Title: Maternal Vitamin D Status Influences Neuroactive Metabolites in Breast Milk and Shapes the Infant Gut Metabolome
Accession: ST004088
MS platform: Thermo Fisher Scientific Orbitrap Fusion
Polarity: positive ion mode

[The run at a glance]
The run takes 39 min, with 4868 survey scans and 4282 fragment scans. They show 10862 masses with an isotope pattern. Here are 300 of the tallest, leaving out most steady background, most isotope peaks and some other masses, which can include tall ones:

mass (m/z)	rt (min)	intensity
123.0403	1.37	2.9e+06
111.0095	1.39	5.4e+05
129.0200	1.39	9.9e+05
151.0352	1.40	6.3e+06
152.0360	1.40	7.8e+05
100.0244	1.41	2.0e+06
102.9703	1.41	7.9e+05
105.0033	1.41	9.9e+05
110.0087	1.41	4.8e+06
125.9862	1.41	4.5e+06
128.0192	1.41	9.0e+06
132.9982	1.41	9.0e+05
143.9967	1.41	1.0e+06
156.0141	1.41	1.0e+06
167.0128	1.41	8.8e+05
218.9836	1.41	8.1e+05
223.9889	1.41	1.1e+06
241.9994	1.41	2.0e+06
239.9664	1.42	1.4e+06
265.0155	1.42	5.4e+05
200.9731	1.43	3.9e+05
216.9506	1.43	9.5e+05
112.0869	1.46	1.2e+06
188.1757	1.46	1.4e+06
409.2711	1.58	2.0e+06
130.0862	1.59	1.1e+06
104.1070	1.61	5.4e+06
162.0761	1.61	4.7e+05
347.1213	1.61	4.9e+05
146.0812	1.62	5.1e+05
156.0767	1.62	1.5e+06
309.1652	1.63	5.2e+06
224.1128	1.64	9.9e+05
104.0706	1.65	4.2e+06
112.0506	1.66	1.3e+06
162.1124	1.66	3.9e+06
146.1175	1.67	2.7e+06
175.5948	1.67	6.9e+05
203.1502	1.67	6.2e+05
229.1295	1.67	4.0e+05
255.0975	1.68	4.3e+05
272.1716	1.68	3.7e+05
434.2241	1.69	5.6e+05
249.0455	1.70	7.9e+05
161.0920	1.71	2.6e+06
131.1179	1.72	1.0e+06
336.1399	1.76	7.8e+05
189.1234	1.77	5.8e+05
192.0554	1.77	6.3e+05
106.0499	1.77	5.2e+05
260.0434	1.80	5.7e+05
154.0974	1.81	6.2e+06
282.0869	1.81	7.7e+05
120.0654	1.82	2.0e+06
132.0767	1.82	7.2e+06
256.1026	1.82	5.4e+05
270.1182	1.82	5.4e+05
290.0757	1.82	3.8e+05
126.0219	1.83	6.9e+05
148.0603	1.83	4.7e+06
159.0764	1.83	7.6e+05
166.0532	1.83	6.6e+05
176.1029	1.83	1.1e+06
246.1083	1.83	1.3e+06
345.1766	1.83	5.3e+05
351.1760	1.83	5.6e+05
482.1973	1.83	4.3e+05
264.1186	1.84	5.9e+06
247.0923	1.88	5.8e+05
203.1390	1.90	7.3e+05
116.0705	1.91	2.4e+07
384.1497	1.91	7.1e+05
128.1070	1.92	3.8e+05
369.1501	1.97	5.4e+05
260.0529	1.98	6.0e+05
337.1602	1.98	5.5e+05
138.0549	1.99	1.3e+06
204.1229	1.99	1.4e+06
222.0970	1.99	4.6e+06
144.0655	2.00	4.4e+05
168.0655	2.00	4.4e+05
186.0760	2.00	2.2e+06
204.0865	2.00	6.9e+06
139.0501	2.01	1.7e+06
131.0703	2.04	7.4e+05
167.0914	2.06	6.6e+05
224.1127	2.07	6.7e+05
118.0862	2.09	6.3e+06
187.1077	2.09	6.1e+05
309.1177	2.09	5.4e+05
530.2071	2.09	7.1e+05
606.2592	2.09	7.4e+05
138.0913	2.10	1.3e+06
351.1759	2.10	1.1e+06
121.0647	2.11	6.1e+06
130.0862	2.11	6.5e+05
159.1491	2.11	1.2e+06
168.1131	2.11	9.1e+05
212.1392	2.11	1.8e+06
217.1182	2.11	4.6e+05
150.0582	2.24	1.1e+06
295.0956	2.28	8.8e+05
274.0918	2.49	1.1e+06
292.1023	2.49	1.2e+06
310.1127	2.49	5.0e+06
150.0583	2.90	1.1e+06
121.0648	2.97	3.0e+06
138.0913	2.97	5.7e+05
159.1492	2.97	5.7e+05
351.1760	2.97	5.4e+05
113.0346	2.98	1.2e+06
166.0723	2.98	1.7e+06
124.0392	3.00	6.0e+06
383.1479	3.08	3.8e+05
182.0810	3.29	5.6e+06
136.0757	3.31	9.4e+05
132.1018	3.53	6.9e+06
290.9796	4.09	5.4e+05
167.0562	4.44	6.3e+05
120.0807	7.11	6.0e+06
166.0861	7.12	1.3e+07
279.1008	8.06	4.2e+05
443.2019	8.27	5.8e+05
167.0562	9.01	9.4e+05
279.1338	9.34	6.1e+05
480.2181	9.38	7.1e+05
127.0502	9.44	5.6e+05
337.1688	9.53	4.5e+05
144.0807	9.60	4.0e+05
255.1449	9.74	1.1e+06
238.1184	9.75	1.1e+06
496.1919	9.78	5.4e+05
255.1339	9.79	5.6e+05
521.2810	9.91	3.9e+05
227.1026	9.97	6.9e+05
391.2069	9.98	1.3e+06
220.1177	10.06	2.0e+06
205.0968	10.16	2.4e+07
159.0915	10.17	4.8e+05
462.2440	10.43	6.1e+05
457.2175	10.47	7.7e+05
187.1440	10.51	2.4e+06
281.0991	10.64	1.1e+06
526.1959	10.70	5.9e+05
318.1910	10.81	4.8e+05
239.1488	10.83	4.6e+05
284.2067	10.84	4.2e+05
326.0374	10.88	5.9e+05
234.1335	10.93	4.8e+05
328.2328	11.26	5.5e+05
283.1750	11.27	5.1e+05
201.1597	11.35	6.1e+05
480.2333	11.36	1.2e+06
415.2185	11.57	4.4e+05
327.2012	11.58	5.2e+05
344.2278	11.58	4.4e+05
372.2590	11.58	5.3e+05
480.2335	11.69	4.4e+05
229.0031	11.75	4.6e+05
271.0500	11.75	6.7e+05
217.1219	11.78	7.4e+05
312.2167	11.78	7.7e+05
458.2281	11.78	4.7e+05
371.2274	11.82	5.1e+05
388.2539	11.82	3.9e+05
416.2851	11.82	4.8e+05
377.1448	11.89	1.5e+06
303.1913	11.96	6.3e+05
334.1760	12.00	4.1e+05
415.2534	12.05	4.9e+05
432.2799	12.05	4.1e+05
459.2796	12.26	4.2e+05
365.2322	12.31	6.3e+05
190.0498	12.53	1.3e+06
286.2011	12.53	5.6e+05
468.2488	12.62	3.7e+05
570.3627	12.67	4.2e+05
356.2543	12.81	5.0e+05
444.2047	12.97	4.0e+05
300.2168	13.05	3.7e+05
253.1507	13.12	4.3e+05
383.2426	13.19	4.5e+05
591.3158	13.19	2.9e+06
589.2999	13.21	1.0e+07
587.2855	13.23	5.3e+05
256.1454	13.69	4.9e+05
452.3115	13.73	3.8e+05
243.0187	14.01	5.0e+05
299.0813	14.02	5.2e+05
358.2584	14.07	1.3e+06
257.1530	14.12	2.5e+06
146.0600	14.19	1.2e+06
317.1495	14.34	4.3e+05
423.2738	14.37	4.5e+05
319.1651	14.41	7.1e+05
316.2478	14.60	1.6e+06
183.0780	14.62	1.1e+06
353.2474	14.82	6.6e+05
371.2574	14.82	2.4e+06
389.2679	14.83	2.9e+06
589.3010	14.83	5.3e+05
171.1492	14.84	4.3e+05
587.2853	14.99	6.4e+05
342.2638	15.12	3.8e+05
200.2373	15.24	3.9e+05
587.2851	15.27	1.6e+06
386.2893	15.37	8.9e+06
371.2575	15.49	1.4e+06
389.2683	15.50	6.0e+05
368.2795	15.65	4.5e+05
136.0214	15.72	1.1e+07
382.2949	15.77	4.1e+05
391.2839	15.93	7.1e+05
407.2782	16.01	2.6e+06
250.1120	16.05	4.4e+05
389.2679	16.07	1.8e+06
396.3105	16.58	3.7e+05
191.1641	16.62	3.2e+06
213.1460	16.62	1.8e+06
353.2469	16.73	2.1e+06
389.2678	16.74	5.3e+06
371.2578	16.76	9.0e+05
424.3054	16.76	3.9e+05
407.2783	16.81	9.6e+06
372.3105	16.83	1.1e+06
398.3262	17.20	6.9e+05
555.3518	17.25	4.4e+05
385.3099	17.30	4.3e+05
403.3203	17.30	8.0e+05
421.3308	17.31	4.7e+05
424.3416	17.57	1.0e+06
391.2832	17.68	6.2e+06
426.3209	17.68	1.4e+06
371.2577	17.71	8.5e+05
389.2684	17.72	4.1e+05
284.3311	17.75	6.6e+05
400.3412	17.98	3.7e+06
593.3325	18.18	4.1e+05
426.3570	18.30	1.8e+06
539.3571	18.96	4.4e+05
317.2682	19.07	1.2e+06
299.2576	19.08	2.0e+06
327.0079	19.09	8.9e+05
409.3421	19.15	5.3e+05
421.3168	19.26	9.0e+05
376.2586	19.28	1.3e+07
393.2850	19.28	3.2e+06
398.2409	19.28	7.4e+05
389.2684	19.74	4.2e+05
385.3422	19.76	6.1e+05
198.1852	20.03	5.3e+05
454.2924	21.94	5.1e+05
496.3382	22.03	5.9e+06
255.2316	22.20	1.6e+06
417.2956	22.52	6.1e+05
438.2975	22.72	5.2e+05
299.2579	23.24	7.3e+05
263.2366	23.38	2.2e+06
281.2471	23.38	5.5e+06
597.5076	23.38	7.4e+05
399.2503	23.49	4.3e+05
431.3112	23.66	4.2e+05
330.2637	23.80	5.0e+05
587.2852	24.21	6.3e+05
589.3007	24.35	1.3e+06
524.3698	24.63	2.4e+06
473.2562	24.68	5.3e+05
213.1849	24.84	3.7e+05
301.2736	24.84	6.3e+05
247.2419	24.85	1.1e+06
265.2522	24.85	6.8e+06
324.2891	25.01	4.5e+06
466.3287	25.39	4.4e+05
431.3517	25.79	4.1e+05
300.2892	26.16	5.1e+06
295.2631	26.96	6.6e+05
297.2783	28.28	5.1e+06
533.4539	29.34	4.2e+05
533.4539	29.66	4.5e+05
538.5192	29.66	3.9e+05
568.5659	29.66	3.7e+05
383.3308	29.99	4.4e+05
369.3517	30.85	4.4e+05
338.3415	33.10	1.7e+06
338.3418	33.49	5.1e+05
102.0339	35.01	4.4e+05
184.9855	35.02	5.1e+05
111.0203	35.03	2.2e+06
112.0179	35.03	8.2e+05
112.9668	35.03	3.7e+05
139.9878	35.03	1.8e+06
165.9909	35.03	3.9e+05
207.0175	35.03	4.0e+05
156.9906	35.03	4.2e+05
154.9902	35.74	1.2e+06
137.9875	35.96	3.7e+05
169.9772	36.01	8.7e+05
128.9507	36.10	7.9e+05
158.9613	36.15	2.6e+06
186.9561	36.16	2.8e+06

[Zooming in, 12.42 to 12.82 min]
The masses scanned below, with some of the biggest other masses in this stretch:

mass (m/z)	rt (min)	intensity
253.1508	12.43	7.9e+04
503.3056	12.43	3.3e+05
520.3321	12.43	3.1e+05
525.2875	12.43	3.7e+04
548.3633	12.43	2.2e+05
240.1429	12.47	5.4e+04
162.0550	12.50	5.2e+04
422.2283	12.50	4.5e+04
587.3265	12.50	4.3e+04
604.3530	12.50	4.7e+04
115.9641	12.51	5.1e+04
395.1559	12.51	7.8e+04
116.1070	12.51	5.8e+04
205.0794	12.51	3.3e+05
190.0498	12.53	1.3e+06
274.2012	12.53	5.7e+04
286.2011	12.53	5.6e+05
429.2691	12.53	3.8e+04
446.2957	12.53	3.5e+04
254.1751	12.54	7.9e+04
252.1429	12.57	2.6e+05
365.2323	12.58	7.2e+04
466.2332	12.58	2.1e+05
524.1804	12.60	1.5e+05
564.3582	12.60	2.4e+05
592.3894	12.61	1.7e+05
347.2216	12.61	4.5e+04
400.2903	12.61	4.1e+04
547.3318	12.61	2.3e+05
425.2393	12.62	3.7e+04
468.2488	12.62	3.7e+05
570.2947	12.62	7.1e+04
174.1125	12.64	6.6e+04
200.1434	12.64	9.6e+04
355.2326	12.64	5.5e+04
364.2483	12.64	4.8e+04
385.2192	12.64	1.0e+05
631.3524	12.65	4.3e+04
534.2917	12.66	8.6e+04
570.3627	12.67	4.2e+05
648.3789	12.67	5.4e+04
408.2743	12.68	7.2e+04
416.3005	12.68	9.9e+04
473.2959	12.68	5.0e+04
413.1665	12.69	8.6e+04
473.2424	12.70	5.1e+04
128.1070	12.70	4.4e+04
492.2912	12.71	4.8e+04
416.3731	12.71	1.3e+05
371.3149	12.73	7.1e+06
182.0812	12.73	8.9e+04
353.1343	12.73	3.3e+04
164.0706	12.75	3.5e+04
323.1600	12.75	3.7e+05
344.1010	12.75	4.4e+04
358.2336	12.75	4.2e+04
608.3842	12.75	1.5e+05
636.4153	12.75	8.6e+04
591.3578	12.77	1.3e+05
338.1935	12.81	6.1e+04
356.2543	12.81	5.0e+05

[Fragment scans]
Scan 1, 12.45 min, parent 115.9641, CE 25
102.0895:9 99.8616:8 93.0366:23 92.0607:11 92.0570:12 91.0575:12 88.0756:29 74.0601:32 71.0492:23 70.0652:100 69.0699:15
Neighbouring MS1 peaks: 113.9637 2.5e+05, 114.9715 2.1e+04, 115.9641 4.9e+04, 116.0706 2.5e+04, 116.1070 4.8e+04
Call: No confident formula. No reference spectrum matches. The spectrum may be mixed.

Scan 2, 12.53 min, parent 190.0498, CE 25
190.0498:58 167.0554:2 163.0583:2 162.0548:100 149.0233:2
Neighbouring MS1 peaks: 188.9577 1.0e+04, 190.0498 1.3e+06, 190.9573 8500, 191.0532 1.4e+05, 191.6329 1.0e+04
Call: Likely formula C10H7NO3 ([M+H]+, ion C10H8NO3+).
Peak formulas, by exact mass: 162.0548 C9H8NO2+; 190.0498 precursor
Chance of each structure for C10H7NO3 [M+H]+: Kynurenic acid, O=C(O)c1cc(=O)c2ccccc2[nH]1: 0.44; not listed: 0.56

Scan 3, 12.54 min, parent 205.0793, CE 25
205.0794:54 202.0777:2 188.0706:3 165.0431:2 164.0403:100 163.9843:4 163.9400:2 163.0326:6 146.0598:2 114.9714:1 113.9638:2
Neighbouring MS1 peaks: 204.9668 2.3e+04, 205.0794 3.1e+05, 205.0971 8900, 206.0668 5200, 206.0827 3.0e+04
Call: Likely formula C11H12N2S ([M+H]+, ion C11H13N2S+).
Peak formulas, by exact mass: 163.0326 C8H7N2S+; 164.0403 C8H8N2S+•; 205.0794 precursor
Chance of each structure for C11H12N2S [M+H]+: 1-methyl-2-prop-2-enylsulfanylbenzimidazole, C=CCSc1nc2ccccc2n1C: 0.21; not listed: 0.79

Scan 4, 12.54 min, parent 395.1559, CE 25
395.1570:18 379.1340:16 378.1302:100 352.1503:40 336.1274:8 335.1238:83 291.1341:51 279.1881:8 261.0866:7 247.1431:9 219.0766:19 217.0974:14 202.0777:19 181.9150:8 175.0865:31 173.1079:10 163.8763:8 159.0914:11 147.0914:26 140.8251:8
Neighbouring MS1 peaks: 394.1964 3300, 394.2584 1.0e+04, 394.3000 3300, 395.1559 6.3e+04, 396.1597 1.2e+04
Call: Composition C17H23N4O7+; not identified further.
Peak formulas, by exact mass: 147.0914 C9H11N2+; 159.0914 C10H11N2+; 173.1079 C11H13N2+; 175.0865 C10H11N2O+; 217.0974 C12H13N2O2+; 219.0766 C11H11N2O3+; 247.1431 C14H19N2O2+; 261.0866 C13H13N2O4+; 291.1341 C15H19N2O4+; 335.1238 C16H19N2O6+; 352.1503 C16H22N3O6+; 378.1302 C17H20N3O7+; 395.1570 precursor

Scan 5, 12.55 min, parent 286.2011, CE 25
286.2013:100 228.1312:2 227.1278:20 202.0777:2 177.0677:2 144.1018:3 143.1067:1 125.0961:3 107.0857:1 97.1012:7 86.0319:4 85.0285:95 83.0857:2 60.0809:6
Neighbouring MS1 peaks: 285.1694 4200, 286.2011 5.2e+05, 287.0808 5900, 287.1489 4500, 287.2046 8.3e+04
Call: Composition C15H28NO4+; not identified further. Likely class: Fatty Acyls.
Peak formulas, by exact mass: 60.0809 C3H10N+; 85.0285 C4H5O2+; 97.1012 C7H13+; 227.1278 C12H19O4+; 286.2013 precursor

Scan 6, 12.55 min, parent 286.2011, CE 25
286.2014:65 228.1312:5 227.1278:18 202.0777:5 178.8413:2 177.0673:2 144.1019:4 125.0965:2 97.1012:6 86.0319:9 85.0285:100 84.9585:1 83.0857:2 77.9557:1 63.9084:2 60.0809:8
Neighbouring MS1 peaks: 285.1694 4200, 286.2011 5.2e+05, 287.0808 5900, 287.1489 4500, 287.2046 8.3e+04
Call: Lipid: CAR 8:1 (C15H27NO4, [M+H]+).
Peak formulas, by exact mass: 60.0809 C3H10N+; 85.0285 C4H5O2+; 97.1012 C7H13+; 227.1278 C12H19O4+; 286.2014 precursor

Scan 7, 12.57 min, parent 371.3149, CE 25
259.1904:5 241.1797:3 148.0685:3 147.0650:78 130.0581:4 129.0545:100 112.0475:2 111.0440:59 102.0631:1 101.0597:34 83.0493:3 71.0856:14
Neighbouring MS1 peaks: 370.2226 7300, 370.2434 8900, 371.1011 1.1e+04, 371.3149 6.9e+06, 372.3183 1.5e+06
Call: Putatively Di(2-ethylhexyl) adipate (C22H42O4, [M+H]+): CCCCC(CC)COC(=O)CCCCC(=O)OCC(CC)CCCC. (Lipids and lipid-like molecules / Fatty Acyls).
Peak formulas, by exact mass: 71.0856 C5H11+; 83.0493 C5H7O+; 101.0597 C5H9O2+; 111.0440 C6H7O2+; 129.0545 C6H9O3+; 147.0650 C6H11O4+; 241.1797 C14H25O3+ from *C(=O)CCCCC(=O)OCC(CC)CCCC; 259.1904 C14H27O4+ from *OC(=O)CCCCC(=O)OCC(CC)CCCC

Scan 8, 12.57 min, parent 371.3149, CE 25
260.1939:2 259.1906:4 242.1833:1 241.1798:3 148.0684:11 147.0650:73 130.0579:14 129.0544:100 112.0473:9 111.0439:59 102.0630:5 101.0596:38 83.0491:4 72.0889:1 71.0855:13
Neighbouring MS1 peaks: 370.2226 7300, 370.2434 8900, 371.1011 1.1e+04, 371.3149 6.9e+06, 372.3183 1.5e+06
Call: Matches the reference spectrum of Di(2-ethylhexyl) adipate. Formula C22H42O4, ion [M+H]+, structure CCCCC(CC)COC(=O)CCCCC(=O)OCC(CC)CCCC. (Lipids and lipid-like molecules > Fatty Acyls).
Peak formulas, by exact mass: 71.0855 C5H11+; 83.0491 C5H7O+; 101.0596 C5H9O2+; 111.0439 C6H7O2+; 129.0544 C6H9O3+; 147.0650 C6H11O4+; 241.1798 C14H25O3+ from *C(=O)CCCCC(=O)OCC(CC)CCCC; 259.1906 C14H27O4+ from *OC(=O)CCCCC(=O)OCC(CC)CCCC

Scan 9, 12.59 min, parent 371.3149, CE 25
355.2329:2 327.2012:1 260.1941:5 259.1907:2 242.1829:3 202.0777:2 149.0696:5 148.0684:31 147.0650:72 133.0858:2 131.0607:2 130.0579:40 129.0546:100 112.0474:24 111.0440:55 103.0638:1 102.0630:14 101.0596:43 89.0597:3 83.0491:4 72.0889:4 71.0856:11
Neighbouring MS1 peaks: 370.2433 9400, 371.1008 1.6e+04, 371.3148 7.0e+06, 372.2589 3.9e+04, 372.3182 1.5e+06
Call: Tentative: Di(2-ethylhexyl) adipate (C22H42O4, [M+H]+), CCCCC(CC)COC(=O)CCCCC(=O)OCC(CC)CCCC, or a close isomer. Compound class: Lipids and lipid-like molecules / Fatty Acyls.
Peak formulas, by exact mass: 71.0856 C5H11+; 83.0491 C5H7O+; 101.0596 C5H9O2+; 111.0440 C6H7O2+; 129.0546 C6H9O3+; 147.0650 C6H11O4+; 259.1907 C14H27O4+

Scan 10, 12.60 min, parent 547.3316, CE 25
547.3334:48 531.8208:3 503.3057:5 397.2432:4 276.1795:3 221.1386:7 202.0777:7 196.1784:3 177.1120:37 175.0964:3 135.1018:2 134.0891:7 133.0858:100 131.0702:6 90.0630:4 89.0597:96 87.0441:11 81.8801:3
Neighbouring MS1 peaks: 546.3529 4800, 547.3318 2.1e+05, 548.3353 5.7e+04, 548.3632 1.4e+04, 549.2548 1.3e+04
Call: [M+H]+ of C24H50O13; best candidate, uncertain: dodecaethylene glycol, OCCOCCOCCOCCOCCOCCOCCOCCOCCOCCOCCOCCO. Likely class: Organooxygen compounds.
Peak formulas, by exact mass: 87.0441 C4H7O2+; 89.0597 C4H9O2+; 131.0702 C6H11O3+; 133.0858 C6H13O3+; 177.1120 C8H17O4+; 221.1386 C10H21O5+; 503.3057 C22H47O12+; 547.3334 precursor
Chance of each structure for C24H50O13 [M+H]+: dodecaethylene glycol, OCCOCCOCCOCCOCCOCCOCCOCCOCCOCCOCCOCCO: 0.69; not listed: 0.31

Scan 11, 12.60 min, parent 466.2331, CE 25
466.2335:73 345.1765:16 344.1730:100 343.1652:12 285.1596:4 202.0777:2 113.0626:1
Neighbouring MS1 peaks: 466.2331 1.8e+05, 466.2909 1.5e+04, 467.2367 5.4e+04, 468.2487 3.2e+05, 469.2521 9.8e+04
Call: No confident formula. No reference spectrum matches.

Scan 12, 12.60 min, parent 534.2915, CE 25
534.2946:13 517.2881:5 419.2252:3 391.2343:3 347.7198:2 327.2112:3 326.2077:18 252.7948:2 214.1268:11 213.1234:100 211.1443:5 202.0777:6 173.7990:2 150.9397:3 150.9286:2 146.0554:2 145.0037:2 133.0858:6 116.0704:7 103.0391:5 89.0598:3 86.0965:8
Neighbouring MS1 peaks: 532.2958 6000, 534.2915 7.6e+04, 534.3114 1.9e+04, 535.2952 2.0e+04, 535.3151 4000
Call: Likely formula C26H39N5O7 ([M+H]+, ion C26H40N5O7+).
Peak formulas, by exact mass: 86.0965 C5H12N+; 103.0391 C4H7O3+; 116.0704 C5H10NO2+; 211.1443 C11H19N2O2+; 213.1234 C10H17N2O3+; 326.2077 C16H28N3O4+; 534.2946 precursor

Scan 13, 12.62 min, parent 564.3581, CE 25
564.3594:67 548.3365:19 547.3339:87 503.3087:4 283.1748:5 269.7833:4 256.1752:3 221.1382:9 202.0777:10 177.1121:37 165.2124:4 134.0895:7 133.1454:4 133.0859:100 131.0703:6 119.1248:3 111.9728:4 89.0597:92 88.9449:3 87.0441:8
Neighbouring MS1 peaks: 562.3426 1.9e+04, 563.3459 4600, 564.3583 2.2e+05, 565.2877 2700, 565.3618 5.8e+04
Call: Comes out with scan 10, and together they fit one molecule, C24H50O13, as [M+H]+ there and [M+NH4]+ here. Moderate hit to dodecaethylene glycol, OCCOCCOCCOCCOCCOCCOCCOCCOCCOCCOCCOCCO; C24H50O13 as [M+NH4]+. The formula is firmer than the structure. (Organic oxygen compounds / Organooxygen compounds).
Peak formulas, by exact mass: 87.0441 C4H7O2+; 89.0597 C4H9O2+; 131.0703 C6H11O3+; 133.0859 C6H13O3+; 177.1121 C8H17O4+; 221.1382 C10H21O5+; 547.3339 C24H51O13+; 564.3594 precursor

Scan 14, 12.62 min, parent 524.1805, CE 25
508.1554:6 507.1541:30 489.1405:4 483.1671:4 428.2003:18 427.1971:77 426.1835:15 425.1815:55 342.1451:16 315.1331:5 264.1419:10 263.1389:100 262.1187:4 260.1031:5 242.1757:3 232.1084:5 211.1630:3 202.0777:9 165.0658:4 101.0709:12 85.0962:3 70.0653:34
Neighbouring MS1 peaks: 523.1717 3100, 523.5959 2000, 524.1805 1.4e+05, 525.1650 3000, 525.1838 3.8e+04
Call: Likely formula C22H26N4O8S ([M+NH4]+, ion C22H30N5O8S+). Likely class: Carboxylic acids and derivatives.
Peak formulas, by exact mass: 70.0653 C4H8N+; 101.0709 C4H9N2O+; 165.0658 C8H9N2O2+; 232.1084 C12H14N3O2+; 263.1389 C14H19N2O3+; 425.1815 C22H25N4O5+; 427.1971 C22H27N4O5+; 507.1541 C22H27N4O8S+

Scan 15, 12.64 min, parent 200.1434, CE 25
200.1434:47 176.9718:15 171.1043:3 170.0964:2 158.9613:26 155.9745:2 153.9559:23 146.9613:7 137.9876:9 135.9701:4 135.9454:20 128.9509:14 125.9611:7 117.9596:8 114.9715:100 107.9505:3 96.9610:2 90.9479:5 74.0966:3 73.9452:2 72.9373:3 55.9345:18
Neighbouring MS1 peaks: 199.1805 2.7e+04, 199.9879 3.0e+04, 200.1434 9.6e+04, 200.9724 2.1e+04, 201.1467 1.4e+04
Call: Reads as inorganic or metal-containing ion.

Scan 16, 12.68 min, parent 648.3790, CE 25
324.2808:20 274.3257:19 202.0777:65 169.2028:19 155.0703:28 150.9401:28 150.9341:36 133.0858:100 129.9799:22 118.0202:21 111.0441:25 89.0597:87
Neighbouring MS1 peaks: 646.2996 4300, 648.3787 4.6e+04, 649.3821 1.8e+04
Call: Likely formula C28H54O15 ([M+NH4]+, ion C28H58NO15+). A better scan would help confirm this.
Peak formulas, by exact mass: 89.0597 C4H9O2+; 111.0441 C6H7O2+; 133.0858 C6H13O3+; 155.0703 C8H11O3+; 324.2808 C24H36+•
Chance of each structure for C28H54O15 [M+NH4]+: O=C(O)CCCCC(=O)OCCOCCOCCOCCOCCOCCOCCOCCOCCOCCOCCO: 0.14; OCCOCCOCCOCCOCCOCCOC1COC2C(OCCOCCOCCOCCOCCO)COC12 (in silico): 0.04; not listed: 0.82

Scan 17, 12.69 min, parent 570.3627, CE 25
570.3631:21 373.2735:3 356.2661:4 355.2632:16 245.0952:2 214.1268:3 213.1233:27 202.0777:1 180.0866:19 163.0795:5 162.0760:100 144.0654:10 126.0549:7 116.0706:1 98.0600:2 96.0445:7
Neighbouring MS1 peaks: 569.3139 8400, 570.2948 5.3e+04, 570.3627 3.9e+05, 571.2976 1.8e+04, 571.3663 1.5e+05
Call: By mass alone: 162.0760 C6H12NO4+, 144.0654 C6H10NO3+, 126.0549 C6H8NO2+, 96.0445 C5H6NO+. No confident formula. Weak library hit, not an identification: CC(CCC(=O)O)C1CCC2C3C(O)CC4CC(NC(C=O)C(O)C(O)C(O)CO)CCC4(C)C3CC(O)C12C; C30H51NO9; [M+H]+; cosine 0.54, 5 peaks.

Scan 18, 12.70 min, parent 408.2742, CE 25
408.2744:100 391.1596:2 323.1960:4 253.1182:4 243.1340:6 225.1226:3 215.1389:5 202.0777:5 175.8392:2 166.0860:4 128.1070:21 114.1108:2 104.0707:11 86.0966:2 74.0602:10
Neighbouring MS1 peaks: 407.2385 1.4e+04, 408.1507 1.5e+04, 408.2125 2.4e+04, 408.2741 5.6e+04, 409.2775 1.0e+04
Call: Tentative formulas, best first: C23H38NO5+, score 0.65. Under C23H38NO5+: fragment formulas: 166.0860 C9H12NO2+, 128.1070 C7H14NO+, 104.0707 C4H10NO2+, 86.0966 C5H12N+, 74.0602 C3H8NO+. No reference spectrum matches.

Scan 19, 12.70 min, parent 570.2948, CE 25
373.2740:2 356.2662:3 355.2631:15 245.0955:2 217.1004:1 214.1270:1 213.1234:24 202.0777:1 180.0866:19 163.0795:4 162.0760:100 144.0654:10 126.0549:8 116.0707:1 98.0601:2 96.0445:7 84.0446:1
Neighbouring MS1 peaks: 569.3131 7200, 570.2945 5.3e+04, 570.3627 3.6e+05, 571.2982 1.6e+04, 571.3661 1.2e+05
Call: By mass alone: 162.0760 C6H12NO4+, 144.0654 C6H10NO3+, 126.0549 C6H8NO2+, 96.0445 C5H6NO+. No confident formula. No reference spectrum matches. The spectrum may be mixed.

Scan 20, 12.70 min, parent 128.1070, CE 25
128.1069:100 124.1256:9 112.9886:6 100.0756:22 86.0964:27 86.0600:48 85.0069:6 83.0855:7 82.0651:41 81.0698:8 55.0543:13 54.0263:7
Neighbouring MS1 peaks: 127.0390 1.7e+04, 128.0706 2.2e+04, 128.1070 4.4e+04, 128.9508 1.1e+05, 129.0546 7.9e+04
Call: Likely formula C7H13NO ([M+H]+, ion C7H14NO+).
Peak formulas, by exact mass: 55.0543 C4H7+; 81.0698 C6H9+; 82.0651 C5H8N+; 83.0855 C6H11+; 86.0600 C4H8NO+; 86.0964 C5H12N+; 100.0756 C5H10NO+; 128.1069 precursor

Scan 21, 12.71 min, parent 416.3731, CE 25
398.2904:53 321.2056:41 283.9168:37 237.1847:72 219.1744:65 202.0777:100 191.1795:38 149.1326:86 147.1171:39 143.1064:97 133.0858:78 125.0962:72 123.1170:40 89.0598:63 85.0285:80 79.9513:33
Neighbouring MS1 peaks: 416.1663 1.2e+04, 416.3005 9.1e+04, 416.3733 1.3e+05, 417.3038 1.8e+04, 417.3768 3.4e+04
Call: Best ion formula, uncertain: C24H50NO4+. The spectrum may be mixed.
Peak formulas, by exact mass: 85.0285 C4H5O2+; 123.1170 C9H15+; 125.0962 C8H13O+; 143.1064 C8H15O2+; 147.1171 C11H15+; 149.1326 C11H17+; 191.1795 C14H23+; 219.1744 C15H23O+
Chance of each structure for C24H46O4 [M+NH4]+: 3-hexadecanoyloxyoctanoic acid, CCCCCCCCCCCCCCCC(=O)OC(CCCCC)CC(=O)O: 0.10; Dilauroyl peroxide, CCCCCCCCCCCC(=O)OOC(=O)CCCCCCCCCCC: 0.09; 3-acetyloxydocosanoic acid, CCCCCCCCCCCCCCCCCCCC(CC(=O)O)OC(C)=O: 0.05; 3-decanoyloxytetradecanoic acid, CCCCCCCCCCCC(CC(=O)O)OC(=O)CCCCCCCCC: 0.04; CCCCCCCCCCCCCCCC(=O)OC(C)CCCCCC(=O)O (in silico): 0.03; not listed: 0.69

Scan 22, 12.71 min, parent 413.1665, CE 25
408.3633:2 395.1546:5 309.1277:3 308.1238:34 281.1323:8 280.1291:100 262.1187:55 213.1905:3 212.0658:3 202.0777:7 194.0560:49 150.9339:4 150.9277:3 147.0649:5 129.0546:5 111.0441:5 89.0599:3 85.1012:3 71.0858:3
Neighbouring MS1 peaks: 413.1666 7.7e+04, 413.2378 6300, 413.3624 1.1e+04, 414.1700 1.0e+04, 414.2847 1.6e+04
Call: Tentative formulas, best first: C17H25N4O8+, score 0.68. If right, neutral C17H24N4O8, [M+H]+. Under C17H25N4O8+: assigned ions: 395.1546 C17H23N4O7+, 308.1238 C14H18N3O5+, 280.1291 C13H18N3O4+, 262.1187 C13H16N3O3+, 194.0560 C8H8N3O3+, 147.0649 C6H11O4+, 129.0546 C6H9O3+, 111.0441 C6H7O2+. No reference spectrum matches.

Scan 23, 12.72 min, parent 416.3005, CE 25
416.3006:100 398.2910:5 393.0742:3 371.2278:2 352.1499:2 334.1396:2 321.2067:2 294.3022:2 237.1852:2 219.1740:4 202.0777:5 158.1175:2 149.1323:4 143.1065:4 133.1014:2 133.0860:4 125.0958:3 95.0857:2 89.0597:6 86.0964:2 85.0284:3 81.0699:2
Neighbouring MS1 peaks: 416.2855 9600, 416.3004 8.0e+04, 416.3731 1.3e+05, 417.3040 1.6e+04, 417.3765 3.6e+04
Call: Best ion formula, uncertain: C22H42NO6+. The spectrum may be mixed.
Peak formulas, by exact mass: 81.0699 C6H9+; 85.0284 C4H5O2+; 86.0964 C5H12N+; 95.0857 C7H11+; 125.0958 C8H13O+; 133.1014 C10H13+; 143.1065 C8H15O2+; 149.1323 C11H17+; 158.1175 C8H16NO2+; 219.1740 C15H23O+; 237.1852 C15H25O2+; 321.2067 C19H29O4+; 398.2910 C22H40NO5+; 416.3006 precursor

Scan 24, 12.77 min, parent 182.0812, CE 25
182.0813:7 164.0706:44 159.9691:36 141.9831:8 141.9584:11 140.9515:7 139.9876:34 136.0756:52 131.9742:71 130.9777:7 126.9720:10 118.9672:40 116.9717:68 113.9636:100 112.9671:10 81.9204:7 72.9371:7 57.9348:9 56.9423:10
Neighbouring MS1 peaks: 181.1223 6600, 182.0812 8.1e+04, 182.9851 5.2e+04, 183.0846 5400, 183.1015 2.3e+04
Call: Best ion formula, uncertain: C9H12NO3+. A better scan would help confirm this. Some main peaks are unassigned, so the spectrum may be mixed.

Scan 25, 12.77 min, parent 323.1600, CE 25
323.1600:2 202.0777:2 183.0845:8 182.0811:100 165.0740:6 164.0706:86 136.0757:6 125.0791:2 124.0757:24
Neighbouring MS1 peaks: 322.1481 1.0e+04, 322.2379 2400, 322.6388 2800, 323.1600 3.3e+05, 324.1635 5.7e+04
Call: Best ion formula, uncertain: C16H23N2O5+.
Peak formulas, by exact mass: 124.0757 C7H10NO+; 136.0757 C8H10NO+; 164.0706 C9H10NO2+; 182.0811 C9H12NO3+; 323.1600 precursor

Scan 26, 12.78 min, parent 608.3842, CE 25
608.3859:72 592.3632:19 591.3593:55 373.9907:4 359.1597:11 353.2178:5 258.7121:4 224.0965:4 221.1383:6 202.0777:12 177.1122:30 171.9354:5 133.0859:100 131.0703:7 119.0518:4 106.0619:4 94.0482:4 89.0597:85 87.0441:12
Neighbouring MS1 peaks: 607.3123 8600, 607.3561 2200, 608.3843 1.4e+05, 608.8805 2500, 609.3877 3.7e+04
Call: [M+NH4]+ of C26H54O14. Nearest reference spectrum HO-PEG13-OH, OCCOCCOCCOCCOCCOCCOCCOCCOCCOCCOCCOCCOCCO; the fit is partial, so an isomer is as likely.
Peak formulas, by exact mass: 87.0441 C4H7O2+; 89.0597 C4H9O2+; 133.0859 C6H13O3+; 177.1122 C8H17O4+; 221.1383 C10H21O5+; 608.3859 precursor

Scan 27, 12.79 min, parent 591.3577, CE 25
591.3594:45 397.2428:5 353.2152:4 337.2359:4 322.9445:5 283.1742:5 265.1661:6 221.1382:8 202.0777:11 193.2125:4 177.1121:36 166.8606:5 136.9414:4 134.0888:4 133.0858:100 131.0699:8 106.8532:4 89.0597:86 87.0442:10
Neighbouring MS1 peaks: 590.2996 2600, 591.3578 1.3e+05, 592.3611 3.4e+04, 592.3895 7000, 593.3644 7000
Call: Appears at about the same time as scan 26, and the two masses fit one molecule, C26H54O14, as [M+NH4]+ there and [M+H]+ here. Formula C26H54O14, ion [M+H]+. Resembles HO-PEG13-OH (C(COCCO)OCCOCCOCCOCCOCCOCCOCCOCCOCCOCCOCCO) but not peak for peak; possibly an isomer.
Peak formulas, by exact mass: 87.0442 C4H7O2+; 89.0597 C4H9O2+; 131.0699 C6H11O3+; 133.0858 C6H13O3+; 177.1121 C8H17O4+; 221.1382 C10H21O5+; 591.3594 precursor

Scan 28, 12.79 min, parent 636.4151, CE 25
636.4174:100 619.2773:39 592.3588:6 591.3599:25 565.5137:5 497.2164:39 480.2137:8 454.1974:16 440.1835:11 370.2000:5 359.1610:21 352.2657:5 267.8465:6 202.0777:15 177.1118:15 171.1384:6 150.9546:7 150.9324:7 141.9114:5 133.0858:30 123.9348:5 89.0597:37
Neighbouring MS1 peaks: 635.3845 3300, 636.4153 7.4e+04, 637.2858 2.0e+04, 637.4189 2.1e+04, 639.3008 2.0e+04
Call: Best ion formula, uncertain: C28H62NO14+. The call may need more than this one scan.

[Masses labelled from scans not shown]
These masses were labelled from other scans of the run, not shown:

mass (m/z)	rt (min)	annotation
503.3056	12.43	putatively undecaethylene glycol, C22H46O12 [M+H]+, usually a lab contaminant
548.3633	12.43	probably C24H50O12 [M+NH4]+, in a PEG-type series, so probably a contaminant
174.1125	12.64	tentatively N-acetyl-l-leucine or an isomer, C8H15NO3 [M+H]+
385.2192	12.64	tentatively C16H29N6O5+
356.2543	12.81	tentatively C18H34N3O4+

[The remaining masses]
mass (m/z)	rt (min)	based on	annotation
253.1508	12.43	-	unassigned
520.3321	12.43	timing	probably [M+NH4]+ of the molecule that gives 503.3056 (putatively undecaethylene glycol), usually a lab contaminant
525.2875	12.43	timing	probably [M+Na]+ of the molecule that gives 503.3056 (putatively undecaethylene glycol), usually a lab contaminant
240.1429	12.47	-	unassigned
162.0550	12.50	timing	probably an in-source fragment of the molecule that gives 190.0498 (C10H7NO3)
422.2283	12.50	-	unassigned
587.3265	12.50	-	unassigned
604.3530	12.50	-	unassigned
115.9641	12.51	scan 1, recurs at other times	unassigned (perhaps background, or a peak's tail)
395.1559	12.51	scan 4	C17H23N4O7+
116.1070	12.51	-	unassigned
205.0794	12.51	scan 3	probably C11H12N2S [M+H]+
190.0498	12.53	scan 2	probably C10H7NO3 [M+H]+
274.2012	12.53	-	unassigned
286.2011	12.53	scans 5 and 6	CAR 8:1, C15H27NO4 [M+H]+
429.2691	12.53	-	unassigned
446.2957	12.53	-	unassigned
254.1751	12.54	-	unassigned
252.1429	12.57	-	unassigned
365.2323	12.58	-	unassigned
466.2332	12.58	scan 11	unassigned
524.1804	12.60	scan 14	probably C22H26N4O8S [M+NH4]+
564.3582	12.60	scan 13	tentatively dodecaethylene glycol or an isomer, C24H50O13 [M+NH4]+, usually a lab contaminant
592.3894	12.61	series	likely a PEG-type polymer or detergent, in a series 44.026 Da apart in neutral mass
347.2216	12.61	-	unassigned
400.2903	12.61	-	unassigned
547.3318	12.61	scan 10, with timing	probably [M+H]+ of the molecule that gives 564.3582 (tentatively dodecaethylene glycol or an isomer), usually a lab contaminant
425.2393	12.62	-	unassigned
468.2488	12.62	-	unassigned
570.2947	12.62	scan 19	unassigned
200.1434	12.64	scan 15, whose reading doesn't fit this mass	unassigned
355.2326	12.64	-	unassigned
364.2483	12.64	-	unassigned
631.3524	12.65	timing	probably [M+H]+ of the molecule that gives 648.3789 (C28H54O15)
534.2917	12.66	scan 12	probably C26H39N5O7 [M+H]+
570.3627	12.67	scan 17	unassigned
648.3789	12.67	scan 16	probably C28H54O15 [M+NH4]+
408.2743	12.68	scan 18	unassigned
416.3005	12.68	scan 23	tentatively C22H42NO6+ (the spectrum may be mixed)
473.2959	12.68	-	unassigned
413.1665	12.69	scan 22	unassigned
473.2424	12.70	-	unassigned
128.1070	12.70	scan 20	probably C7H13NO [M+H]+
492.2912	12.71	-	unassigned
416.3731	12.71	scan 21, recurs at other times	tentatively C24H50NO4+ (the spectrum may be mixed) (perhaps background, or a peak's tail)
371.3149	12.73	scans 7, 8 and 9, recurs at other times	putatively Di(2-ethylhexyl) adipate, C22H42O4 [M+H]+, usually a lab contaminant (perhaps background, or a peak's tail)
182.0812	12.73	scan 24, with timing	C9H12NO3+, probably an in-source fragment of the molecule that gives 323.1600 (tentatively C16H23N2O5+)
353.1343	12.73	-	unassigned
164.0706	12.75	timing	probably an in-source fragment of the molecule that gives 323.1600 (tentatively C16H23N2O5+)
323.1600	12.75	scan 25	tentatively C16H23N2O5+
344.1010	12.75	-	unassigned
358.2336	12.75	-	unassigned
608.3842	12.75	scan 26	tentatively HO-PEG13-OH or an isomer, C26H54O14 [M+NH4]+, usually a lab contaminant
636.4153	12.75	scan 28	tentatively C28H62NO14+, in a PEG-type series, so probably a contaminant
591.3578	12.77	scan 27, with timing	probably [M+H]+ of the molecule that gives 608.3842 (tentatively HO-PEG13-OH or an isomer), usually a lab contaminant
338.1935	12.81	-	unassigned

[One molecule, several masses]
- At 12.43 min, 3 masses probably come from one molecule, putatively undecaethylene glycol (C22H46O12), usually a lab contaminant: 503.3056 [M+H]+, 525.2875 [M+Na]+ and 520.3321 [M+NH4]+.
- At 12.53 min, 2 masses probably come from one molecule, C10H7NO3: 190.0498 [M+H]+ and 162.0550 fragment.
- At 12.60 min, 2 masses probably come from one molecule, tentatively dodecaethylene glycol or an isomer (C24H50O13), usually a lab contaminant: 564.3582 [M+NH4]+ and 547.3318 [M+H]+.
- At 12.67 min, 2 masses probably come from one molecule, C28H54O15: 648.3789 [M+NH4]+ and 631.3524 [M+H]+.
- At 12.75 min, 2 masses probably come from one molecule, tentatively HO-PEG13-OH or an isomer (C26H54O14), usually a lab contaminant: 608.3842 [M+NH4]+ and 591.3578 [M+H]+.